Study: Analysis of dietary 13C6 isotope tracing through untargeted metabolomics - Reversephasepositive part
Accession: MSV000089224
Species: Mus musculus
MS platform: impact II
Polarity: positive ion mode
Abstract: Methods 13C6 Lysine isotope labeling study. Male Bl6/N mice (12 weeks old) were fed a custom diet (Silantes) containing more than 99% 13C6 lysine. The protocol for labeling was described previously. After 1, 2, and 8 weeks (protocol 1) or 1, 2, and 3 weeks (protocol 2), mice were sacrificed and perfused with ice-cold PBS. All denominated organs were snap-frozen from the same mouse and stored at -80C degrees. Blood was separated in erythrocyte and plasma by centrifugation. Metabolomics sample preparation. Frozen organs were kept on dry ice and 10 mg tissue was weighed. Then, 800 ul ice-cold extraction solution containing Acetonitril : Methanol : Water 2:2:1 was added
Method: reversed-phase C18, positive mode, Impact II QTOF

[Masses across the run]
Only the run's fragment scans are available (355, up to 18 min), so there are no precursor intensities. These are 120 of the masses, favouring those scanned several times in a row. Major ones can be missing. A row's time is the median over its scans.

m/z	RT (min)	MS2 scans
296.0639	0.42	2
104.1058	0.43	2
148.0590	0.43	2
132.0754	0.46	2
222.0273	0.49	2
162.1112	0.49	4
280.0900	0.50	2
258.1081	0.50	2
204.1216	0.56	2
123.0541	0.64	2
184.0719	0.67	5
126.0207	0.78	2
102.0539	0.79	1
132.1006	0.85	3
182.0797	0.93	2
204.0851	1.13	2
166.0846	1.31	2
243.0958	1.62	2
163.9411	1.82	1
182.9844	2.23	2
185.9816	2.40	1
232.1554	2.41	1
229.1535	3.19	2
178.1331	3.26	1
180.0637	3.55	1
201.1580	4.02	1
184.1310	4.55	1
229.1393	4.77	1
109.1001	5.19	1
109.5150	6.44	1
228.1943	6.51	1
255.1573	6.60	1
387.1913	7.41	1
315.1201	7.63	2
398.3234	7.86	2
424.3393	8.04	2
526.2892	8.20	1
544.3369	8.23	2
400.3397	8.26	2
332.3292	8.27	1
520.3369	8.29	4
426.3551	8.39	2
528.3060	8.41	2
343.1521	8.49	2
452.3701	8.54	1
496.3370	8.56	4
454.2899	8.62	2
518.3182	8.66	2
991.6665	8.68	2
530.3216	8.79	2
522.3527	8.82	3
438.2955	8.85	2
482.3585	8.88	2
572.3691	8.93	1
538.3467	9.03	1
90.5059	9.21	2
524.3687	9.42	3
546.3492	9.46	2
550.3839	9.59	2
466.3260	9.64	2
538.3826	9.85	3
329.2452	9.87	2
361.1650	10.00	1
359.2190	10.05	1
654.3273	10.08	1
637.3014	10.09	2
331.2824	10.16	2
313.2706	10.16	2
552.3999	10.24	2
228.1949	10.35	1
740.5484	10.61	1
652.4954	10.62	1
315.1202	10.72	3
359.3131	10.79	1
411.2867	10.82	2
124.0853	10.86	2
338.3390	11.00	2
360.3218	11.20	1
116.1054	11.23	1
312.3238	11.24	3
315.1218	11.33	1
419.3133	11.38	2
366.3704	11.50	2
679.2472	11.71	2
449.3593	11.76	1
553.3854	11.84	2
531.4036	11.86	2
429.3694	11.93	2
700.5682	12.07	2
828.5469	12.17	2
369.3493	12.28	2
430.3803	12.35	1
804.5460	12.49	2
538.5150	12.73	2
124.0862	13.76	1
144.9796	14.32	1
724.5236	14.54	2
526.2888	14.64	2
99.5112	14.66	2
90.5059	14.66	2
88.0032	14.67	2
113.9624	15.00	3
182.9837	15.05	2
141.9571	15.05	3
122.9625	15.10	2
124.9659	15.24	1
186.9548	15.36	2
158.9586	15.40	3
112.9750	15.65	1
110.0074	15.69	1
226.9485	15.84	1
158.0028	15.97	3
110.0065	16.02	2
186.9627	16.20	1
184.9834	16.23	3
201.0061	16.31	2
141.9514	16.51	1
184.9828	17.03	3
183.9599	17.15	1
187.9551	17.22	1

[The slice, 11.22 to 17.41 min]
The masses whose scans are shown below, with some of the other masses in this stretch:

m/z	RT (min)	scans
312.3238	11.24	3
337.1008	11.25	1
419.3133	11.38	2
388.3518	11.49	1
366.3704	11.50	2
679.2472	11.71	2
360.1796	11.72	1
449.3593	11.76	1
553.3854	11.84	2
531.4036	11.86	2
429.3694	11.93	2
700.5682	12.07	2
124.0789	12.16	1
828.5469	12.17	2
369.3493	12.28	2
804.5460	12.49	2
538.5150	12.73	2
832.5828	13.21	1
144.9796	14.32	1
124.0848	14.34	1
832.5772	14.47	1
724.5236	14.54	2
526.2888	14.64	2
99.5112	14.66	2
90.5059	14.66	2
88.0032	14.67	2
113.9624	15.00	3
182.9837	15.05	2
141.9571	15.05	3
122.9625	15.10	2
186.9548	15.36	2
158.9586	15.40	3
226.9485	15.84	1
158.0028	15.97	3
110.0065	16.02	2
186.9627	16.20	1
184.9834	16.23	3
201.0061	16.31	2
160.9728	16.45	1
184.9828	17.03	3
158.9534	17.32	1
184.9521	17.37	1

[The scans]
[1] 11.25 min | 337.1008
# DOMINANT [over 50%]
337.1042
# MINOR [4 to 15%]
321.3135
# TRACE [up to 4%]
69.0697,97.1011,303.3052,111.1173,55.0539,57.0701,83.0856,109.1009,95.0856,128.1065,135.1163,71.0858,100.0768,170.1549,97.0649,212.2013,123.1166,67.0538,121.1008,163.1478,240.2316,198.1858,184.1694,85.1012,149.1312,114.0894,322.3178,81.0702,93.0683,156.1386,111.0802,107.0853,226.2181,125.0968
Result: By mass alone: 135.1163 C10H15+, 125.0968 C8H13O+, 123.1166 C9H15+, 121.1008 C9H13+, 111.1173 C8H15+, 109.1009 C8H13+, 107.0853 C8H11+, 97.1011 C7H13+, 95.0856 C7H11+, 85.1012 C6H13+, 83.0856 C6H11+, 81.0702 C6H9+, 71.0858 C5H11+, 69.0697 C5H9+, 67.0538 C5H7+, 57.0701 C4H9+, 55.0539 C4H7+.

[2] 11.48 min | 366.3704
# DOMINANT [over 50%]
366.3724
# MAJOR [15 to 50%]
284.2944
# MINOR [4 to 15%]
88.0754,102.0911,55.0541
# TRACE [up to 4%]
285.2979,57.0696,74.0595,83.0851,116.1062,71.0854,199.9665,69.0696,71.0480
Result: [M+H]+ of C24H47NO; a weak lead is N-cyclohexyloctadecanamide, CCCCCCCCCCCCCCCCCC(=O)NC1CCCCC1 or something close to it.
Fragment ions: 55.0541 = C4H7+ | 57.0696 = C4H9+ | 69.0696 = C5H9+ | 71.0854 = C5H11+ | 74.0595 = C3H8NO+ | 83.0851 = C6H11+ | 88.0754 = C4H10NO+ | 102.0911 = C5H12NO+ | 116.1062 = C6H14NO+ | 284.2944 = C18H38NO+ (loss of C6H10) | 366.3724 = precursor

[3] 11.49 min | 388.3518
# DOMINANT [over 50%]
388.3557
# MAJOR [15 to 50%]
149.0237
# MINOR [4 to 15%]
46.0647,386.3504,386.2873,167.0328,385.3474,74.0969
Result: Comes out with scan 2, and the two masses fit one molecule, C24H47NO, as [M+H]+ there and [M+Na]+ here. That would make the ion C24H47NNaO+.

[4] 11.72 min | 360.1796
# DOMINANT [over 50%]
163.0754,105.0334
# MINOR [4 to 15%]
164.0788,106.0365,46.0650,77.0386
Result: The ion is C20H26NO5+.
Fragment ions: 77.0386 = C6H5+ | 105.0334 = C7H5O+ | 163.0754 = C10H11O2+

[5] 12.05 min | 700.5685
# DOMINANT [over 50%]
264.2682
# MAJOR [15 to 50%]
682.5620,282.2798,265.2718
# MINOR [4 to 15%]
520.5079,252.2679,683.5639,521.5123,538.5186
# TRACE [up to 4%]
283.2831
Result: The fragments point to hexosylceramide: HexCer 18:1;O2/16:0, C40H77NO8, [M+H]+.
Fragment ions: 252.2679 = C17H34N+ | 264.2682 = C18H34N+ | 282.2798 = C18H36NO+ | 520.5079 = C34H66NO2+ | 538.5186 = C34H68NO3+ | 682.5620 = C40H76NO7+ (loss of H2O)

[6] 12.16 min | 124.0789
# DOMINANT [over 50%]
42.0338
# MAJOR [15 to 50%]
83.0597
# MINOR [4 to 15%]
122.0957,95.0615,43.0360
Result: Not annotated.

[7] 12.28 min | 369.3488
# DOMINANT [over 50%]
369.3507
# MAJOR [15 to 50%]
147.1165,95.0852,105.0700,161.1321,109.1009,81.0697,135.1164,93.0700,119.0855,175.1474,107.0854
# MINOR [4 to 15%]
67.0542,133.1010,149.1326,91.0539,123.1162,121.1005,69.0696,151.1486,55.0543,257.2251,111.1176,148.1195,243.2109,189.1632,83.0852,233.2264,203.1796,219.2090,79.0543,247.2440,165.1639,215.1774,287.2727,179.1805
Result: The ion is C27H45+.
Fragment ions: 55.0543 = C4H7+ | 67.0542 = C5H7+ | 69.0696 = C5H9+ | 79.0543 = C6H7+ | 81.0697 = C6H9+ | 83.0852 = C6H11+ | 91.0539 = C7H7+ | 93.0700 = C7H9+ | 95.0852 = C7H11+ | 105.0700 = C8H9+ | 107.0854 = C8H11+ | 109.1009 = C8H13+ | 111.1176 = C8H15+ | 119.0855 = C9H11+ | 121.1005 = C9H13+ | 123.1162 = C9H15+ | 133.1010 = C10H13+ | 135.1164 = C10H15+ | 147.1165 = C11H15+ | 149.1326 = C11H17+ | 151.1486 = C11H19+ | 161.1321 = C12H17+ | 165.1639 = C12H21+ | 175.1474 = C13H19+ | 189.1632 = C14H21+ | 203.1796 = C15H23+ | 219.2090 = C16H27+ | 233.2264 = C17H29+ | 243.2109 = C18H27+ | 257.2251 = C19H29+ | 287.2727 = C21H35+ (loss of C6H10) | 369.3507 = precursor

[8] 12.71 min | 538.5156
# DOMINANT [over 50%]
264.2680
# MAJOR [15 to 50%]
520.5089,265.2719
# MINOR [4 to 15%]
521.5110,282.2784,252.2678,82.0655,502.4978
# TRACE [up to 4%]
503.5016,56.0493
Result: ceramide; Cer 18:1;O2/16:0; C34H67NO3; [M+H]+.
Fragment ions: 82.0655 = C5H8N+ | 252.2678 = C17H34N+ | 264.2680 = C18H34N+ | 282.2784 = C18H36NO+ | 502.4978 = C34H64NO+ (loss of 2 H2O) | 520.5089 = C34H66NO2+ (loss of H2O)

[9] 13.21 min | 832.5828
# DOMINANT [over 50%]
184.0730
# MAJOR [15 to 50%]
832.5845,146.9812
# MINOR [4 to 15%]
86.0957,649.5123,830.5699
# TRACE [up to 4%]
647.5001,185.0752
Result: Likely formula C48H82NO8P ([M+H]+, ion C48H83NO8P+).
Fragment ions: 86.0957 = C5H12N+ | 184.0730 = C5H15NO4P+ | 832.5845 = precursor

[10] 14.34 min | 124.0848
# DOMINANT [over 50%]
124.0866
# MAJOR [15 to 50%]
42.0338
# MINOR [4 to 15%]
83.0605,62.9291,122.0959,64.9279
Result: By mass alone: 42.0338 C2H4N+.

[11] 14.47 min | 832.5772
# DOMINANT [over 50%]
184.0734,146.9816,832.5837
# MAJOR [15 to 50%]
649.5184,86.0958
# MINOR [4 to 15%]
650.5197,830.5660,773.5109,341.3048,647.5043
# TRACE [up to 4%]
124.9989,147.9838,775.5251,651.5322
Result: The ion is C46H84NNaO8P+.
Fragment ions: 86.0958 = C5H12N+ | 146.9816 = C2H5NaO4P+ | 341.3048 = C21H41O3+ | 647.5043 = C43H67O4+ | 773.5109 = C43H75NaO8P+ (loss of C3H9N) | 832.5837 = precursor

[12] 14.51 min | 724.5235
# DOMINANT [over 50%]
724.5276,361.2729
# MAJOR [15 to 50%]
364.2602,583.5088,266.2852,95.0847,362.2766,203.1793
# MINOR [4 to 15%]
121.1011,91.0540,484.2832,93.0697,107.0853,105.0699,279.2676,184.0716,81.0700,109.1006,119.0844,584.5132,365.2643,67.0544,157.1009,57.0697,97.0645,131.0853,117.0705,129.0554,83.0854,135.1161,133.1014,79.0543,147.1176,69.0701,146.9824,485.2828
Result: The ion is C41H75NO7P+. Likely class: Glycerophospholipids.
Fragment ions: 57.0697 = C4H9+ | 67.0544 = C5H7+ | 69.0701 = C5H9+ | 79.0543 = C6H7+ | 81.0700 = C6H9+ | 83.0854 = C6H11+ | 91.0540 = C7H7+ | 93.0697 = C7H9+ | 95.0847 = C7H11+ | 97.0645 = C6H9O+ | 105.0699 = C8H9+ | 107.0853 = C8H11+ | 109.1006 = C8H13+ | 117.0705 = C9H9+ | 119.0844 = C9H11+ | 121.1011 = C9H13+ | 129.0554 = C6H9O3+ | 131.0853 = C10H11+ | 133.1014 = C10H13+ | 135.1161 = C10H15+ | 147.1176 = C11H15+ | 157.1009 = C12H13+ | 203.1793 = C15H23+ | 266.2852 = C18H36N+ | 279.2676 = C19H35O+ | 361.2729 = C23H37O3+ | 364.2602 = C18H39NO4P+ | 484.2832 = C25H43NO6P+ | 583.5088 = C39H67O3+ | 584.5132 = C35H71NO3P+ | 724.5276 = precursor

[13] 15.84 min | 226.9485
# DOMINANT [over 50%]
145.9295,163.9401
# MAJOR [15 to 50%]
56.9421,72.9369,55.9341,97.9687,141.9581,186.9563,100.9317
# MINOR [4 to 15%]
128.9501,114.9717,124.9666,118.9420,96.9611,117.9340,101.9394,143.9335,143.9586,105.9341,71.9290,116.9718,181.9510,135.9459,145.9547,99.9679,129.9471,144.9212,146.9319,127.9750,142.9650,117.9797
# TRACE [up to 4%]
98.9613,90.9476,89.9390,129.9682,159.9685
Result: Likely salt cluster ion.

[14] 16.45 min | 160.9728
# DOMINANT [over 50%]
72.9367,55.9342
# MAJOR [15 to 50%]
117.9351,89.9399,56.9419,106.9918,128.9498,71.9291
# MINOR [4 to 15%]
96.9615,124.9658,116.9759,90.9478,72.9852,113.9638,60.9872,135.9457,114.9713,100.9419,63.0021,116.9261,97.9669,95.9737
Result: Likely inorganic or metal-containing ion.

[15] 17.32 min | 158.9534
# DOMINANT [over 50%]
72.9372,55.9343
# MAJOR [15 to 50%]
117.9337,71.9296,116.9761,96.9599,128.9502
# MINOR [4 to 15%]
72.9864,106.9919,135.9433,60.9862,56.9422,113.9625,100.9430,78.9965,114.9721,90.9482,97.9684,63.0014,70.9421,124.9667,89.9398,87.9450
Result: Likely inorganic or metal-containing ion.

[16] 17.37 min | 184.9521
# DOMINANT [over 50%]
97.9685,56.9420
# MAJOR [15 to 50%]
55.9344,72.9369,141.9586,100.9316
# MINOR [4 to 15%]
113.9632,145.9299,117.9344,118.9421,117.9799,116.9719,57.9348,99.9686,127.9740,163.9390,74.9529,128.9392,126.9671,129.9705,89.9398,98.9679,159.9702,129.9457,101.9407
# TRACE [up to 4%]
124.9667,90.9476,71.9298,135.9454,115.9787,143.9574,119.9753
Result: Likely inorganic or metal-containing ion.

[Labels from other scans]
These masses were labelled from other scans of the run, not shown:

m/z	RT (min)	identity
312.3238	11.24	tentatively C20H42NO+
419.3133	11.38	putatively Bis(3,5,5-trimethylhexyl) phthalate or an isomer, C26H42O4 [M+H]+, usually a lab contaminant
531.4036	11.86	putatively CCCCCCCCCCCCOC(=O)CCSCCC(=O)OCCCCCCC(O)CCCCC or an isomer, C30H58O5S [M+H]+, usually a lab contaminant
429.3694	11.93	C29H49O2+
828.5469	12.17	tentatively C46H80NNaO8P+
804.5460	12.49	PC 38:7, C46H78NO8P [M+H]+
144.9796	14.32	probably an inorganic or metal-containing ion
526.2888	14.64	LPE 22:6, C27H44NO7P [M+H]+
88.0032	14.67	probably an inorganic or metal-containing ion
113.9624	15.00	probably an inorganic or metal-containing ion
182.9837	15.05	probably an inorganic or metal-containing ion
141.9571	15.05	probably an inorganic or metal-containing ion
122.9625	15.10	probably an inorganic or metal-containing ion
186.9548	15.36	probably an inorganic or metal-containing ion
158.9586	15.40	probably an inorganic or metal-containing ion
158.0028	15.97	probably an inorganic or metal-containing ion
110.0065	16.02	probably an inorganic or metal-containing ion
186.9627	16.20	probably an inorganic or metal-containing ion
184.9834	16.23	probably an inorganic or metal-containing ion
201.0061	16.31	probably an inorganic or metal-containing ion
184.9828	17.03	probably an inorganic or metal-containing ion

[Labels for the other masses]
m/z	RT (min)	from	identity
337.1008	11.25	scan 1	unassigned
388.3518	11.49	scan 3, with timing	probably [M+Na]+ of the molecule that gives 366.3704 (tentatively N-cyclohexyloctadecanamide or an isomer), usually a lab contaminant
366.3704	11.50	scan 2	tentatively N-cyclohexyloctadecanamide or an isomer, C24H47NO [M+H]+, usually a lab contaminant
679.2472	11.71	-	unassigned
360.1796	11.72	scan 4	C20H26NO5+
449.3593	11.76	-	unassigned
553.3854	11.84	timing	probably [M+Na]+ of the molecule that gives 531.4036 (putatively CCCCCCCCCCCCOC(=O)CCSCCC(=O)OCCCCCCC(O)CCCCC or an isomer), usually a lab contaminant
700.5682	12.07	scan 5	HexCer 18:1;O2/16:0, C40H77NO8 [M+H]+
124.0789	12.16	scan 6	unassigned
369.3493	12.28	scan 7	C27H45+
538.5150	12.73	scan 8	Cer 18:1;O2/16:0, C34H67NO3 [M+H]+
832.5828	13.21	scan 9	probably C48H82NO8P [M+H]+
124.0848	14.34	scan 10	unassigned
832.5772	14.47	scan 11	C46H84NNaO8P+
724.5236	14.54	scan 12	C41H75NO7P+
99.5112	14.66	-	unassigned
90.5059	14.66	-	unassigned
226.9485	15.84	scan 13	probably a salt cluster ion
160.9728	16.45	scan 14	probably an inorganic or metal-containing ion
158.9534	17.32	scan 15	probably an inorganic or metal-containing ion
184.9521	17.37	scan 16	probably an inorganic or metal-containing ion

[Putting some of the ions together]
- At 11.50 min, 2 masses probably come from one molecule, tentatively N-cyclohexyloctadecanamide or an isomer (C24H47NO), usually a lab contaminant: 366.3704 [M+H]+ and 388.3518 [M+Na]+.
- At 11.86 min, 2 masses probably come from one molecule, putatively CCCCCCCCCCCCOC(=O)CCSCCC(=O)OCCCCCCC(O)CCCCC or an isomer (C30H58O5S), usually a lab contaminant: 531.4036 [M+H]+ and 553.3854 [M+Na]+.